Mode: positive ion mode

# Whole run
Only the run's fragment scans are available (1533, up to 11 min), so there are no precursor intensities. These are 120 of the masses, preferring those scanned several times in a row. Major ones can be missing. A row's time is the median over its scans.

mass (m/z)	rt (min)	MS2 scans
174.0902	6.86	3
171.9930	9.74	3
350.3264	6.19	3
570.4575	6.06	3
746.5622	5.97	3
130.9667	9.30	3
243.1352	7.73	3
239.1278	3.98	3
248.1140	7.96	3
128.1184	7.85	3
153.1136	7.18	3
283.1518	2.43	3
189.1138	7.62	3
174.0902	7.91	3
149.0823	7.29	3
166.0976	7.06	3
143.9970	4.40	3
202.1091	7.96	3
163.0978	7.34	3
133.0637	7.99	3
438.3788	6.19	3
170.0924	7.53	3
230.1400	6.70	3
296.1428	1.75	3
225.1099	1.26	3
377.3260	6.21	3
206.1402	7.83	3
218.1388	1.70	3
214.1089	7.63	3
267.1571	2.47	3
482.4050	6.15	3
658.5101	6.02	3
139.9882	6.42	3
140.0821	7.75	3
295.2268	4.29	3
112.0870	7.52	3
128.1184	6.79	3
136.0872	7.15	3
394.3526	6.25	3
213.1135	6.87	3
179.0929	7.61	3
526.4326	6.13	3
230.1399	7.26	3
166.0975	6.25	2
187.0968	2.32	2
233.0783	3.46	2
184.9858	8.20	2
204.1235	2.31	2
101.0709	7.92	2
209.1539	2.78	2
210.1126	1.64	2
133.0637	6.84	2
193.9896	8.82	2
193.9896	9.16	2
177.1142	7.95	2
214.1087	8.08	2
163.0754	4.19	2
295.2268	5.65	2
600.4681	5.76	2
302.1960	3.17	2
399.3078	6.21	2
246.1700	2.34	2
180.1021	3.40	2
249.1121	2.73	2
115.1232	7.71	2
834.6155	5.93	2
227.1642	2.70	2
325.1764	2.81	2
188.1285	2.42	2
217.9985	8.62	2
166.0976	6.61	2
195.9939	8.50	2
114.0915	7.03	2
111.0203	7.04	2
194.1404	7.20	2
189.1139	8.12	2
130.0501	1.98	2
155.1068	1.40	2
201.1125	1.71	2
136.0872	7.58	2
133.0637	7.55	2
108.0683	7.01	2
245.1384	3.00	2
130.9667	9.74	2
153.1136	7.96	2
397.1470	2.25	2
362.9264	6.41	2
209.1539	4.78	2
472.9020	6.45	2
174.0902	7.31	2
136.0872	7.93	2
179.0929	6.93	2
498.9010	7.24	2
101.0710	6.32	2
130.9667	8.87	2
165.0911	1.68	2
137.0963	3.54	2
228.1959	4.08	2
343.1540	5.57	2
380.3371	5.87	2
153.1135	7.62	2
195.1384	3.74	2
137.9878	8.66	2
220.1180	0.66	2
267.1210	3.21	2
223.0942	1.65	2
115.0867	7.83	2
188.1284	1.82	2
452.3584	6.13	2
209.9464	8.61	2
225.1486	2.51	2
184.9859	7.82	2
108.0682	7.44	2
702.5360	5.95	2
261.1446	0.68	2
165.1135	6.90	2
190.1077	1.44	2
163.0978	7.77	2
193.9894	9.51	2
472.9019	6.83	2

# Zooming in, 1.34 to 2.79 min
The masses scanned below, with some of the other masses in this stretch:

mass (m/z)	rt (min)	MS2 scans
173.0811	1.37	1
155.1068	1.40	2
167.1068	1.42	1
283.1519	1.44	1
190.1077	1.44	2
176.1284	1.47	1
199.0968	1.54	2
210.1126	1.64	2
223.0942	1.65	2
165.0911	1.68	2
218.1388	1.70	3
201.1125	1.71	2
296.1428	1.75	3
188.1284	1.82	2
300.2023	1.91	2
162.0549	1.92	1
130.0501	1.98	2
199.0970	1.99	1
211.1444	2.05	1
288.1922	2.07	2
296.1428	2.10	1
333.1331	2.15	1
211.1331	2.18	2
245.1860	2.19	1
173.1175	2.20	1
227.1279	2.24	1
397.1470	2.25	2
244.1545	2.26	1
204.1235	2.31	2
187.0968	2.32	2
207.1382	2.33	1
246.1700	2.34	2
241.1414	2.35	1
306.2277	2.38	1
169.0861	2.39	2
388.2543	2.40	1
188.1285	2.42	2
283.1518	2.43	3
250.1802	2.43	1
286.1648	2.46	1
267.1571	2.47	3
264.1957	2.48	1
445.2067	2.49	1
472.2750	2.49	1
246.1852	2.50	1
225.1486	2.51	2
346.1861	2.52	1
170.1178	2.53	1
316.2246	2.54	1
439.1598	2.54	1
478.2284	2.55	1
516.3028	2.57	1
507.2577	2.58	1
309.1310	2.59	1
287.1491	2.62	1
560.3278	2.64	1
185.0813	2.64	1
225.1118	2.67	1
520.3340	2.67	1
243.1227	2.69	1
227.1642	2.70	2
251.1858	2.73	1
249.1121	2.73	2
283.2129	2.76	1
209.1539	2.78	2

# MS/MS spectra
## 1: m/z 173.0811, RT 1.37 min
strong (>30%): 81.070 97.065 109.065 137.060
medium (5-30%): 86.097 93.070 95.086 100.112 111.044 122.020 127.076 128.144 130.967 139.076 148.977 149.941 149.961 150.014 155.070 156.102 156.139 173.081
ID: Ion C8H13O4+, likely [M+H]+ of C8H12O4; structure open. Confidence 0.81.
Assigned peaks:
  m/z 81.070 C6H9+ (loss of C2H4O4)
  m/z 93.070 C7H9+ (loss of CH4O4)
  m/z 95.086 C7H11+ (loss of CH2O4)
  m/z 97.065 C6H9O+ (loss of C2H4O3)
  m/z 109.065 C7H9O+ (loss of CH2O2 + H2O)
  m/z 111.044 C6H7O2+ (loss of C2H6O2)
  m/z 127.076 C7H11O2+ (loss of CH2O2)
  m/z 137.060 C8H9O2+ (loss of 2 H2O)
  m/z 155.070 C8H11O3+ (loss of H2O)
  m/z 173.081 precursor

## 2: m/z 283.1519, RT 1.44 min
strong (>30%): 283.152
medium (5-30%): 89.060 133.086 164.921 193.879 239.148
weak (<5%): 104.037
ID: Tentative composition C13H24NaO5+. The call may need more than this one scan.

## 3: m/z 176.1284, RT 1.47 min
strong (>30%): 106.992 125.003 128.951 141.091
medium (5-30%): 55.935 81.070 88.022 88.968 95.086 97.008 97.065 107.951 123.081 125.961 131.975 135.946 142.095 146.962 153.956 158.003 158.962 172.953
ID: Composition C8H18NO3+; not identified further. A better scan would help confirm this. Some main peaks are unassigned, so the spectrum may be mixed.

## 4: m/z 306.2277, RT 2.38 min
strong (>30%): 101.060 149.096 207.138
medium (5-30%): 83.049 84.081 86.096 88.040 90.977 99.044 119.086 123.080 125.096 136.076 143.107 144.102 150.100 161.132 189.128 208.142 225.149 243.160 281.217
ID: Composition C15H32NO5+; not identified further. Confidence 0.93.
Assigned peaks:
  m/z 83.049 C5H7O+
  m/z 99.044 C5H7O2+
  m/z 101.060 C5H9O2+
  m/z 119.086 C9H11+
  m/z 123.080 C8H11O+
  m/z 125.096 C8H13O+
  m/z 143.107 C8H15O2+ (loss of C7H17NO3)
  m/z 149.096 C10H13O+
  m/z 161.132 C12H17+
  m/z 189.128 C13H17O+
  m/z 207.138 C13H19O2+
  m/z 225.149 C13H21O3+
  m/z 243.160 C13H23O4+

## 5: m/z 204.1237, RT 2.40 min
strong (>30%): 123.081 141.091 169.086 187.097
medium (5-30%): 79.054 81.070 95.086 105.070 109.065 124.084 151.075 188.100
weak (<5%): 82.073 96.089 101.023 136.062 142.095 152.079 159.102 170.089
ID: Ion C9H18NO4+, likely [M+NH4]+ of C9H14O4; structure open. Confidence 0.97.
Assigned peaks:
  m/z 79.054 C6H7+
  m/z 81.070 C6H9+ (loss of C3H9NO4)
  m/z 95.086 C7H11+ (loss of C2H7NO4)
  m/z 105.070 C8H9+
  m/z 109.065 C7H9O+
  m/z 123.081 C8H11O+
  m/z 141.091 C8H13O2+ (loss of CH5NO2)
  m/z 151.075 C9H11O2+ (loss of 2 H2O + NH3)
  m/z 169.086 C9H13O3+ (loss of H2O + NH3)
  m/z 187.097 C9H15O4+ (loss of NH3)

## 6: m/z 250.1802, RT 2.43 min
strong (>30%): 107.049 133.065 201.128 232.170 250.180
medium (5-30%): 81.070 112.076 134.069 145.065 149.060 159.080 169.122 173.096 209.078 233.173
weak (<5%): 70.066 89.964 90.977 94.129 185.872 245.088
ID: [M+H]+ of N,O-Didesvenlafaxine (C15H23NO2); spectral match. CNCC(c1ccc(O)cc1)C1(O)CCCCC1 Regioisomers cannot be ruled out by MS2. Class: Organooxygen compounds.
Assigned peaks:
  m/z 81.070 C6H9+ (loss of C9H15NO2)
  m/z 107.049 C7H7O+ (loss of C8H17NO)
  m/z 133.065 C9H9O+ (loss of C6H15NO)
  m/z 173.096 C12H13O+
  m/z 201.128 C14H17O+
  m/z 232.170 C15H22NO+ (loss of H2O)
  m/z 250.180 precursor

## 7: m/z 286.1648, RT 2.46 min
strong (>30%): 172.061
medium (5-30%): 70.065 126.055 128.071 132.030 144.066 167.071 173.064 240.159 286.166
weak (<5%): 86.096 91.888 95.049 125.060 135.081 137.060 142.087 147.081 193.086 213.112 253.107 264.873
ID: Ion C14H24NO5+, likely [M+H]+ of C14H23NO5; structure open. Confidence 0.92.
Assigned peaks:
  m/z 70.065 C4H8N+
  m/z 126.055 C6H8NO2+ (loss of C8H16O3)
  m/z 128.071 C6H10NO2+ (loss of C8H14O3)
  m/z 132.030 C4H6NO4+ (loss of C10H18O)
  m/z 144.066 C6H10NO3+ (loss of C8H14O2)
  m/z 167.071 C9H11O3+ (loss of C5H13NO2)
  m/z 172.061 C7H10NO4+ (loss of C7H14O)
  m/z 240.159 C13H22NO3+ (loss of CH2O2)
  m/z 286.166 precursor

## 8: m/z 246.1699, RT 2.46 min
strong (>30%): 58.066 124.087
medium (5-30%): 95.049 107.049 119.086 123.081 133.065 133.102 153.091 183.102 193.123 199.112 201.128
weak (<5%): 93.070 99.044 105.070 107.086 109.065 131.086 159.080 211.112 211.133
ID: Composition C12H24NO4+; not identified further. Confidence 0.99.
Assigned peaks:
  m/z 93.070 C7H9+
  m/z 95.049 C6H7O+
  m/z 107.049 C7H7O+
  m/z 107.086 C8H11+
  m/z 119.086 C9H11+
  m/z 123.081 C8H11O+
  m/z 133.065 C9H9O+
  m/z 133.102 C10H13+
  m/z 153.091 C9H13O2+
  m/z 183.102 C10H15O3+
  m/z 193.123 C12H17O2+ (loss of 2 H2O + NH3)

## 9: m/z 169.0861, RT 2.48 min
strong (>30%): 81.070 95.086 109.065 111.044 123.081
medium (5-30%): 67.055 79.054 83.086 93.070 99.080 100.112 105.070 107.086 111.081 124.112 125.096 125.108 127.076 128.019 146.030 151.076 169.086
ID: Ion C9H13O3+, likely [M+H]+ of C9H12O3; structure open. Confidence 0.75.
Assigned peaks:
  m/z 67.055 C5H7+ (loss of C4H6O3)
  m/z 79.054 C6H7+ (loss of C3H6O3)
  m/z 81.070 C6H9+ (loss of C3H4O3)
  m/z 83.086 C6H11+ (loss of C3H2O3)
  m/z 93.070 C7H9+ (loss of C2H4O3)
  m/z 95.086 C7H11+ (loss of C2H2O3)
  m/z 99.080 C6H11O+ (loss of C3H2O2)
  m/z 105.070 C8H9+ (loss of CH2O2 + H2O)
  m/z 107.086 C8H11+ (loss of CH2O3)
  m/z 109.065 C7H9O+ (loss of C2H4O2)
  m/z 111.044 C6H7O2+ (loss of C3H6O)
  m/z 111.081 C7H11O+ (loss of C2H2O2)
  m/z 123.081 C8H11O+ (loss of CH2O2)
  m/z 125.096 C8H13O+ (loss of CO2)
  m/z 127.076 C7H11O2+ (loss of C2H2O)
  m/z 151.076 C9H11O2+ (loss of H2O)
  m/z 169.086 precursor
Structure candidates for C9H12O3 [M+H]+, most likely first:
  3-methyl-2-(3-oxobutyl)-2H-furan-5-one, CC(=O)CCC1OC(=O)C=C1C: 0.24
  CC(=O)CCC1=C(C)COC1=O (in silico): 0.08
  3,5-dimethyl-5-(2-oxopropyl)furan-2-one, CC(=O)CC1(C)C=C(C)C(=O)O1: 0.05
  2-(3-oxobutyl)cyclopentane-1,3-dione, CC(=O)CCC1C(=O)CCC1=O: 0.03
  none of these: 0.60

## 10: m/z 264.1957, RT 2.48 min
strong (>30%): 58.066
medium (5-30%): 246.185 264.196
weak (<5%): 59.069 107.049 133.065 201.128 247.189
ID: C16H25NO2, seen as [M+H]+. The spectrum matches Desvenlafaxine, CN(C)CC(c1ccc(O)cc1)C1(O)CCCCC1 (MSI level 2).
Assigned peaks:
  m/z 58.066 C3H8N+ dimethyliminium
  m/z 107.049 C7H7O+ (loss of C9H19NO)
  m/z 133.065 C9H9O+ (loss of C7H17NO)
  m/z 201.128 C14H17O+
  m/z 246.185 C16H24NO+ (loss of H2O)
  m/z 264.196 precursor

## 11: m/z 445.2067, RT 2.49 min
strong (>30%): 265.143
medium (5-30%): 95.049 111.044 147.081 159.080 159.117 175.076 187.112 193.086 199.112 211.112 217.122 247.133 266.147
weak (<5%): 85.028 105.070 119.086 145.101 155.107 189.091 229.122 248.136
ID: Level 2: C21H32O10 | [M+H]+ | CC(C=CC1(O)C2(C)COC1(C)CC(OC1OC(CO)C(O)C(O)C1O)C2)=CC(=O)O A positional isomer or stereoisomer could give the same spectrum. Compound class: Lipids and lipid-like molecules / Prenol lipids.
Assigned peaks:
  m/z 85.028 C4H5O2+
  m/z 95.049 C6H7O+
  m/z 105.070 C8H9+
  m/z 111.044 C6H7O2+
  m/z 119.086 C9H11+
  m/z 145.101 C11H13+
  m/z 147.081 C10H11O+
  m/z 159.080 C11H11O+
  m/z 159.117 C12H15+
  m/z 175.076 C11H11O2+
  m/z 187.112 C13H15O+
  m/z 189.091 C12H13O2+
  m/z 193.086 C11H13O3+
  m/z 199.112 C14H15O+
  m/z 211.112 C15H15O+
  m/z 217.122 C14H17O2+
  m/z 229.122 C15H17O2+
  m/z 247.133 C15H19O3+ (loss of C6H14O7)
  m/z 265.143 C15H21O4+ (loss of C6H12O6)

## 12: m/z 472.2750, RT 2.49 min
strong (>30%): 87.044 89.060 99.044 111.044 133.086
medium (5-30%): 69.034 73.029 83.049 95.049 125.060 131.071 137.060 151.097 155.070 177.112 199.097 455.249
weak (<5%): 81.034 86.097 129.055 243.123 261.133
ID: Ion C20H42NO11+, likely [M+NH4]+ of C20H38O11; structure open. Confidence 0.97.
Assigned peaks:
  m/z 69.034 C4H5O+
  m/z 73.029 C3H5O2+
  m/z 81.034 C5H5O+
  m/z 83.049 C5H7O+
  m/z 87.044 C4H7O2+
  m/z 89.060 C4H9O2+
  m/z 95.049 C6H7O+
  m/z 99.044 C5H7O2+
  m/z 111.044 C6H7O2+
  m/z 125.060 C7H9O2+
  m/z 129.055 C6H9O3+
  m/z 131.071 C6H11O3+
  m/z 133.086 C6H13O3+
  m/z 137.060 C8H9O2+
  m/z 151.097 C6H15O4+
  m/z 155.070 C8H11O3+
  m/z 177.112 C8H17O4+
  m/z 199.097 C10H15O4+
  m/z 243.123 C12H19O5+
  m/z 455.249 C20H39O11+ (loss of NH3)
Structure candidates for C20H38O11 [M+NH4]+, most likely first:
  OCCOCCOCCOCCOC1COC2C(OCCOCCOCCO)COC12 (in silico): 0.12
  OCCOCCOCCOCCOC=COC=COCCOCCOCCOCCO (in silico): 0.03
  none of these: 0.85

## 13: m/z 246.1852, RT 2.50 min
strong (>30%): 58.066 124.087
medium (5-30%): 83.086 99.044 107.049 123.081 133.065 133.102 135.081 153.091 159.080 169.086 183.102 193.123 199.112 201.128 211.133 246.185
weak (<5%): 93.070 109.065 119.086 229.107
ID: Composition C16H24NO+; not identified further. Confidence 0.99.
Assigned peaks:
  m/z 58.066 C3H8N+ (loss of C13H16O)
  m/z 83.086 C6H11+ (loss of C10H13NO)
  m/z 93.070 C7H9+ (loss of C9H15NO)
  m/z 107.049 C7H7O+ (loss of C9H17N)
  m/z 109.065 C7H9O+ (loss of C9H15N)
  m/z 119.086 C9H11+ (loss of C7H13NO)
  m/z 123.081 C8H11O+ (loss of C8H13N)
  m/z 133.065 C9H9O+ (loss of C7H15N)
  m/z 133.102 C10H13+ (loss of C6H11NO)
  m/z 135.081 C9H11O+ (loss of C7H13N)
  m/z 159.080 C11H11O+ (loss of C5H13N)
  m/z 201.128 C14H17O+ (loss of C2H7N)
  m/z 246.185 precursor
Structure candidates for C16H25NO2 [M+H-H2O]+, most likely first:
  Desvenlafaxine, CN(C)CC(c1ccc(O)cc1)C1(O)CCCCC1: 0.26
  COc1ccc(C(CN(C)C)C2(O)CCCC2)cc1: 0.16
  Tramadol, COc1cccc(C2(O)CCCCC2CN(C)C)c1: 0.04
  none of these: 0.54

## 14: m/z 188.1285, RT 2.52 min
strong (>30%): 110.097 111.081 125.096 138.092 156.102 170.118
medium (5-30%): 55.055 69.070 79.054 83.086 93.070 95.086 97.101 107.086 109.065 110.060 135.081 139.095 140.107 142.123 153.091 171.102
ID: Composition C9H18NO3+; not identified further. Confidence 0.91.
Assigned peaks:
  m/z 55.055 C4H7+ (loss of C5H11NO3)
  m/z 69.070 C5H9+ (loss of C4H9NO3)
  m/z 79.054 C6H7+
  m/z 83.086 C6H11+ (loss of C3H7NO3)
  m/z 93.070 C7H9+
  m/z 95.086 C7H11+ (loss of C2H7NO3)
  m/z 97.101 C7H13+ (loss of C2H5NO3)
  m/z 107.086 C8H11+
  m/z 109.065 C7H9O+
  m/z 110.060 C6H8NO+
  m/z 110.097 C7H12N+ (loss of C2H6O3)
  m/z 111.081 C7H11O+ (loss of C2H7NO2)
  m/z 125.096 C8H13O+ (loss of CH5NO2)
  m/z 135.081 C9H11O+ (loss of 2 H2O + NH3)
  m/z 138.092 C8H12NO+
  m/z 140.107 C8H14NO+ (loss of CH4O2)
  m/z 142.123 C8H16NO+ (loss of CH2O2)
  m/z 153.091 C9H13O2+ (loss of H2O + NH3)
  m/z 156.102 C8H14NO2+ (loss of CH4O)
  m/z 170.118 C9H16NO2+ (loss of H2O)
  m/z 171.102 C9H15O3+ (loss of NH3)

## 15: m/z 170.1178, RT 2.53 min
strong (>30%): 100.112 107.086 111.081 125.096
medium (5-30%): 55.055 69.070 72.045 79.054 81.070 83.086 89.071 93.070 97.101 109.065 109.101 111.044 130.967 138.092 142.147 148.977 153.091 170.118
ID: Composition C9H16NO2+; not identified further. Confidence 1.00.
Assigned peaks:
  m/z 55.055 C4H7+ (loss of C5H9NO2)
  m/z 69.070 C5H9+ (loss of C4H7NO2)
  m/z 72.045 C3H6NO+ (loss of C6H10O)
  m/z 79.054 C6H7+ (loss of C3H9NO2)
  m/z 81.070 C6H9+ (loss of C3H7NO2)
  m/z 83.086 C6H11+ (loss of C3H5NO2)
  m/z 93.070 C7H9+ (loss of C2H7NO2)
  m/z 97.101 C7H13+ (loss of C2H3NO2)
  m/z 100.112 C6H14N+ (loss of C3H2O2)
  m/z 107.086 C8H11+ (loss of CH5NO2)
  m/z 109.065 C7H9O+ (loss of C2H7NO)
  m/z 109.101 C8H13+ (loss of CH3NO2)
  m/z 111.044 C6H7O2+ (loss of C3H9N)
  m/z 111.081 C7H11O+ (loss of C2H5NO)
  m/z 125.096 C8H13O+ (loss of CH3NO)
  m/z 138.092 C8H12NO+ (loss of CH4O)
  m/z 153.091 C9H13O2+ (loss of NH3)
  m/z 170.118 precursor

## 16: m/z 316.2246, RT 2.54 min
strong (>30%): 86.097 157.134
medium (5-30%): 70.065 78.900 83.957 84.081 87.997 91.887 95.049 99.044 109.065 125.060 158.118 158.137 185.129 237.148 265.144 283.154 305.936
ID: Ion C15H30N3O4+, likely [M+H]+ of C15H29N3O4; structure open. Confidence 0.95.
Assigned peaks:
  m/z 70.065 C4H8N+
  m/z 84.081 C5H10N+
  m/z 86.097 C5H12N+
  m/z 95.049 C6H7O+
  m/z 99.044 C5H7O2+
  m/z 109.065 C7H9O+
  m/z 125.060 C7H9O2+ (loss of C8H21N3O2)
  m/z 157.134 C8H17N2O+ (loss of C7H13NO3)
  m/z 158.118 C8H16NO2+ (loss of C7H14N2O2)
  m/z 185.129 C9H17N2O2+ (loss of C6H13NO2)
  m/z 237.148 C14H21O3+
Structure candidates for C15H29N3O4 [M+H]+, most likely first:
  Ala-Ile-Ile, CCC(C)C(NC(=O)C(NC(=O)C(C)N)C(C)CC)C(=O)O: 0.08
  Ala-Ile-Leu, CCC(C)C(NC(=O)C(C)N)C(=O)NC(CC(C)C)C(=O)O: 0.06
  Ala-Leu-Ile, CCC(C)C(NC(=O)C(CC(C)C)NC(=O)C(C)N)C(=O)O: 0.05
  Ala-Leu-Leu, CC(C)CC(NC(=O)C(CC(C)C)NC(=O)C(C)N)C(=O)O: 0.03
  none of these: 0.78

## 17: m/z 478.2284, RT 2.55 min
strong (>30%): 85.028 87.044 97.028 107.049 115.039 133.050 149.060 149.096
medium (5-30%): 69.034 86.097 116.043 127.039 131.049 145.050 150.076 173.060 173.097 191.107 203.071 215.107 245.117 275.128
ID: Composition C21H36NO11+; not identified further. Confidence 1.00. Likely class: Fatty Acyls.
Assigned peaks:
  m/z 69.034 C4H5O+
  m/z 85.028 C4H5O2+
  m/z 87.044 C4H7O2+
  m/z 97.028 C5H5O2+
  m/z 107.049 C7H7O+
  m/z 115.039 C5H7O3+
  m/z 127.039 C6H7O3+
  m/z 131.049 C9H7O+
  m/z 133.050 C5H9O4+
  m/z 145.050 C6H9O4+
  m/z 149.060 C9H9O2+
  m/z 149.096 C10H13O+
  m/z 150.076 C5H12NO4+
  m/z 173.060 C11H9O2+
  m/z 173.097 C12H13O+
  m/z 191.107 C12H15O2+
  m/z 203.071 C12H11O3+
  m/z 215.107 C14H15O2+
  m/z 245.117 C15H17O3+

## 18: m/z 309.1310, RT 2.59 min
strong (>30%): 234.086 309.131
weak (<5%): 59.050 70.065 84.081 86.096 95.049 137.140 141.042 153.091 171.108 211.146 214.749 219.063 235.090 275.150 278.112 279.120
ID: Ion C14H22NaO6+, likely [M+Na]+ of C14H22O6; structure open. Confidence 0.96.
Assigned peaks:
  m/z 219.063 C10H12NaO4+ (loss of C4H10O2)
  m/z 234.086 C11H15NaO4+•
  m/z 279.120 C13H20NaO5+ (loss of CH2O)
  m/z 309.131 precursor
Structure candidates for C14H22O6 [M+Na]+, most likely first:
  COc1cc(CCCO)cc(OC)c1OC(CO)CO: 0.48
  none of these: 0.52

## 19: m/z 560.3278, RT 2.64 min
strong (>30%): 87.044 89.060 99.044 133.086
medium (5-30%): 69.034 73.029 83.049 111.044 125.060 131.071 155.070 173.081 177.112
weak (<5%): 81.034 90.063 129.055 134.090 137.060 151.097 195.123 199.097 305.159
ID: Ion C24H50NO13+, likely [M+NH4]+ of C24H46O13; structure open. Confidence 0.98.
Assigned peaks:
  m/z 69.034 C4H5O+
  m/z 73.029 C3H5O2+
  m/z 83.049 C5H7O+
  m/z 87.044 C4H7O2+
  m/z 89.060 C4H9O2+
  m/z 99.044 C5H7O2+
  m/z 111.044 C6H7O2+
  m/z 125.060 C7H9O2+
  m/z 131.071 C6H11O3+
  m/z 133.086 C6H13O3+
  m/z 137.060 C8H9O2+
  m/z 155.070 C8H11O3+
  m/z 173.081 C8H13O4+
  m/z 177.112 C8H17O4+

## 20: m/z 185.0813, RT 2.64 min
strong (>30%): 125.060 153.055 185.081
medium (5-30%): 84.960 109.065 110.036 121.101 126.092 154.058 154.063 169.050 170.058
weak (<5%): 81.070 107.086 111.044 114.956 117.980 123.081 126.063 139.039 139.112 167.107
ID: Ion C9H13O4+, likely [M+H]+ of C9H12O4; structure open. Confidence 0.99.
Assigned peaks:
  m/z 109.065 C7H9O+ (loss of C2H4O3)
  m/z 125.060 C7H9O2+ (loss of C2H4O2)
  m/z 153.055 C8H9O3+ (loss of CH4O)
  m/z 154.063 C8H10O3+•
  m/z 169.050 C8H9O4+ (loss of CH4)
  m/z 185.081 precursor
Structure candidates for C9H12O4 [M+H]+, most likely first:
  2,4,5-trimethoxyphenol, COc1cc(OC)c(OC)cc1O: 0.20
  3,4,5-Trimethoxyphenol, COc1cc(O)cc(OC)c1OC: 0.08
  none of these: 0.72

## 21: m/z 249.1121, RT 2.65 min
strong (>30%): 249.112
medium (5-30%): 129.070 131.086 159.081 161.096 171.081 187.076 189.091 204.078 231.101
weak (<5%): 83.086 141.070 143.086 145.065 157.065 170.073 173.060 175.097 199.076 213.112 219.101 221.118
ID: Composition C14H17O4+; not identified further. Confidence 1.00.
Assigned peaks:
  m/z 83.086 C6H11+ (loss of C8H6O4)
  m/z 129.070 C10H9+ (loss of C4H8O4)
  m/z 131.086 C10H11+ (loss of C4H6O4)
  m/z 141.070 C11H9+ (loss of C3H8O4)
  m/z 143.086 C11H11+ (loss of C3H6O4)
  m/z 145.065 C10H9O+ (loss of C4H8O3)
  m/z 157.065 C11H9O+ (loss of C3H8O3)
  m/z 159.081 C11H11O+ (loss of C3H6O3)
  m/z 161.096 C11H13O+ (loss of C3H4O3)
  m/z 170.073 C12H10O+•
  m/z 171.081 C12H11O+ (loss of C2H6O3)
  m/z 173.060 C11H9O2+ (loss of C3H8O2)
  m/z 187.076 C12H11O2+ (loss of C2H6O2)
  m/z 189.091 C12H13O2+ (loss of C2H4O2)
  m/z 199.076 C13H11O2+
  m/z 204.078 C12H12O3+•
  m/z 219.101 C13H15O3+ (loss of CH2O)
  m/z 221.118 C13H17O3+ (loss of CO)
  m/z 231.101 C14H15O3+ (loss of H2O)
  m/z 249.112 precursor

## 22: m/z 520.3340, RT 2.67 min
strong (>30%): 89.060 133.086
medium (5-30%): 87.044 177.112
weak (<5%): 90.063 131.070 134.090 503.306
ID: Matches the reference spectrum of undecaethylene glycol. Formula C22H46O12, ion [M+NH4]+, structure O(CCOCCOCCOCCOCCO)CCOCCOCCOCCOCCOCCO. (Organic oxygen compounds > Organooxygen compounds).
Assigned peaks:
  m/z 87.044 C4H7O2+
  m/z 89.060 C4H9O2+ from *CCOCCO
  m/z 131.070 C6H11O3+
  m/z 133.086 C6H13O3+ from *CCOCCOCCO
  m/z 177.112 C8H17O4+ from *CCOCCOCCOCCO
  m/z 503.306 C22H47O12+ (loss of NH3)

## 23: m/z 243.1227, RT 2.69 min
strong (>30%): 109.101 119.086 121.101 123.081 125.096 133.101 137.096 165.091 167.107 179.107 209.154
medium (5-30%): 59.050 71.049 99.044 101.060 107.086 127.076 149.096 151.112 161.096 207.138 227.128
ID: Ion C12H19O5+; neutral C12H18O5, RDBE 4; structure open.
Assigned peaks:
  m/z 59.050 C3H7O+ (loss of C9H12O4)
  m/z 71.049 C4H7O+ (loss of C8H12O4)
  m/z 99.044 C5H7O2+ (loss of C7H12O3)
  m/z 101.060 C5H9O2+ (loss of C7H10O3)
  m/z 107.086 C8H11+ (loss of C4H8O5)
  m/z 109.101 C8H13+ (loss of C4H6O5)
  m/z 119.086 C9H11+ (loss of C3H8O5)
  m/z 121.101 C9H13+ (loss of C3H6O5)
  m/z 123.081 C8H11O+ (loss of C4H8O4)
  m/z 125.096 C8H13O+ (loss of C4H6O4)
  m/z 127.076 C7H11O2+ (loss of C5H8O3)
  m/z 133.101 C10H13+ (loss of C2H6O5)
  m/z 137.096 C9H13O+ (loss of C3H6O4)
  m/z 149.096 C10H13O+ (loss of C2H6O4)
  m/z 151.112 C10H15O+ (loss of C2H4O4)
  m/z 161.096 C11H13O+
  m/z 165.091 C10H13O2+ (loss of C2H6O3)
  m/z 167.107 C10H15O2+ (loss of C2H4O3)
  m/z 179.107 C11H15O2+ (loss of CH2O2 + H2O)

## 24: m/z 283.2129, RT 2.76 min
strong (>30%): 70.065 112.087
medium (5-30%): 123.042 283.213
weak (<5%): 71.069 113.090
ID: Tentative formulas, best first: C14H27N4O2+ 0.67. If right, neutral C14H26N4O2, [M+H]+. Assuming C14H27N4O2+: fragment formulas: 112.087 C5H10N3+, 70.065 C4H8N+.

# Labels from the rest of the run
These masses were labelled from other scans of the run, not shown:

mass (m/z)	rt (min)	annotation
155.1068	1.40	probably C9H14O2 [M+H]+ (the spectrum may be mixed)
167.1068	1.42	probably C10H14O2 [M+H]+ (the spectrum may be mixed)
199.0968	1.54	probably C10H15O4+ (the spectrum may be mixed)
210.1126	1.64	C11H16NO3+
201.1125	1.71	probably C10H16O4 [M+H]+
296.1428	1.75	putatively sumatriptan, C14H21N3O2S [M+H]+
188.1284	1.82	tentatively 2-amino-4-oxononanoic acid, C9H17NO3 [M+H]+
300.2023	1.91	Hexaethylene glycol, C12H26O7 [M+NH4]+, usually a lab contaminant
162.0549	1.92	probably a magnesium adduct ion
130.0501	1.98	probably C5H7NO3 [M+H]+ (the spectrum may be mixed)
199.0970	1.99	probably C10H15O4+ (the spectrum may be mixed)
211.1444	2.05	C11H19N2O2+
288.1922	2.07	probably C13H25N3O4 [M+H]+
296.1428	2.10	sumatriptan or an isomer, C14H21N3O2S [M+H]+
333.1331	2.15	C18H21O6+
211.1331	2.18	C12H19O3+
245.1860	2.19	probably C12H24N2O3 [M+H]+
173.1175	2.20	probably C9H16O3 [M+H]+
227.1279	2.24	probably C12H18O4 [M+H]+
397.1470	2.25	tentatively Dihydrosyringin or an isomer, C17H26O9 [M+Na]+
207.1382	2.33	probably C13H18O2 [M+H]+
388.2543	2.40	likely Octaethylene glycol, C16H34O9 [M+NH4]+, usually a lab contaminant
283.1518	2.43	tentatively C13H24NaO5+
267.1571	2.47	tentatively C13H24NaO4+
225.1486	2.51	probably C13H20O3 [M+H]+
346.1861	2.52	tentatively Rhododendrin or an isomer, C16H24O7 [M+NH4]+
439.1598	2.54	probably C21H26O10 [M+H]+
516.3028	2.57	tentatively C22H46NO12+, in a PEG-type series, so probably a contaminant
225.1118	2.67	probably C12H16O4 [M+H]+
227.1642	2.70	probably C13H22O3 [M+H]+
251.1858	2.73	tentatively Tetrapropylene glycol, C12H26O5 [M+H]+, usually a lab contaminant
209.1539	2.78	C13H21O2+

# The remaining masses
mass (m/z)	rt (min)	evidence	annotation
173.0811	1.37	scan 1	probably C8H12O4 [M+H]+
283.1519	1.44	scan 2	tentatively C13H24NaO5+
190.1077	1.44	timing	probably [M+NH4]+ of the molecule that gives 173.0811 (C8H12O4)
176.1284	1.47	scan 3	probably C8H18NO3+ (the spectrum may be mixed)
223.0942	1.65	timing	probably [M+Na]+ of the molecule that gives 201.1125 (C10H16O4)
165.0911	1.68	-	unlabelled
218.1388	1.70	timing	probably [M+NH4]+ of the molecule that gives 201.1125 (C10H16O4)
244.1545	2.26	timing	probably [M+NH4]+ of the molecule that gives 227.1279 (C12H18O4)
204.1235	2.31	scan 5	probably C9H14O4 [M+NH4]+
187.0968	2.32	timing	probably [M+H]+ of the molecule that gives 204.1235 (C9H14O4)
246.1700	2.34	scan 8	C12H24NO4+
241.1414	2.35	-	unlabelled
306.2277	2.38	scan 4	C15H32NO5+
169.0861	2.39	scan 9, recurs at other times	probably C9H12O3 [M+H]+ (perhaps background, or a peak's tail)
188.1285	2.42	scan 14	C9H18NO3+
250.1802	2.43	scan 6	putatively N,O-Didesvenlafaxine, C15H23NO2 [M+H]+
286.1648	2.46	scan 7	probably C14H23NO5 [M+H]+
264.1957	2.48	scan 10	putatively Desvenlafaxine, C16H25NO2 [M+H]+
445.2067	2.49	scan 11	putatively CC(C=CC1(O)C2(C)COC1(C)CC(OC1OC(CO)C(O)C(O)C1O)C2)=CC(=O)O or an isomer, C21H32O10 [M+H]+
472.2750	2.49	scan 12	probably C20H38O11 [M+NH4]+, in a PEG-type series, so probably a contaminant
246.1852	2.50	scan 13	C16H24NO+
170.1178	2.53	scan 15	C9H16NO2+
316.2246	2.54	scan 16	probably C15H29N3O4 [M+H]+
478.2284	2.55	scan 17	C21H36NO11+
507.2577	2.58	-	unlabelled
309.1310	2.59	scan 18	probably C14H22O6 [M+Na]+
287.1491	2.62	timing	probably [M+H]+ of the molecule that gives 309.1310 (C14H22O6)
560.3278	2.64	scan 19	probably C24H46O13 [M+NH4]+, in a PEG-type series, so probably a contaminant
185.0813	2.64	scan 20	probably C9H12O4 [M+H]+
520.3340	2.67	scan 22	putatively undecaethylene glycol, C22H46O12 [M+NH4]+, usually a lab contaminant
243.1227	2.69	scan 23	C12H19O5+
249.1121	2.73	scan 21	C14H17O4+
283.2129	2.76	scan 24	unlabelled

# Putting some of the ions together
- At 1.37 min, 2 masses probably come from one molecule, C8H12O4: 173.0811 [M+H]+ and 190.1077 [M+NH4]+.
- At 1.71 min, 3 masses probably come from one molecule, C10H16O4: 201.1125 [M+H]+, 223.0942 [M+Na]+ and 218.1388 [M+NH4]+.
- At 2.24 min, 2 masses probably come from one molecule, C12H18O4: 227.1279 [M+H]+ and 244.1545 [M+NH4]+.
- At 2.31 min, 2 masses probably come from one molecule, C9H14O4: 204.1235 [M+NH4]+ and 187.0968 [M+H]+.
- At 2.59 min, 2 masses probably come from one molecule, C14H22O6: 309.1310 [M+Na]+ and 287.1491 [M+H]+.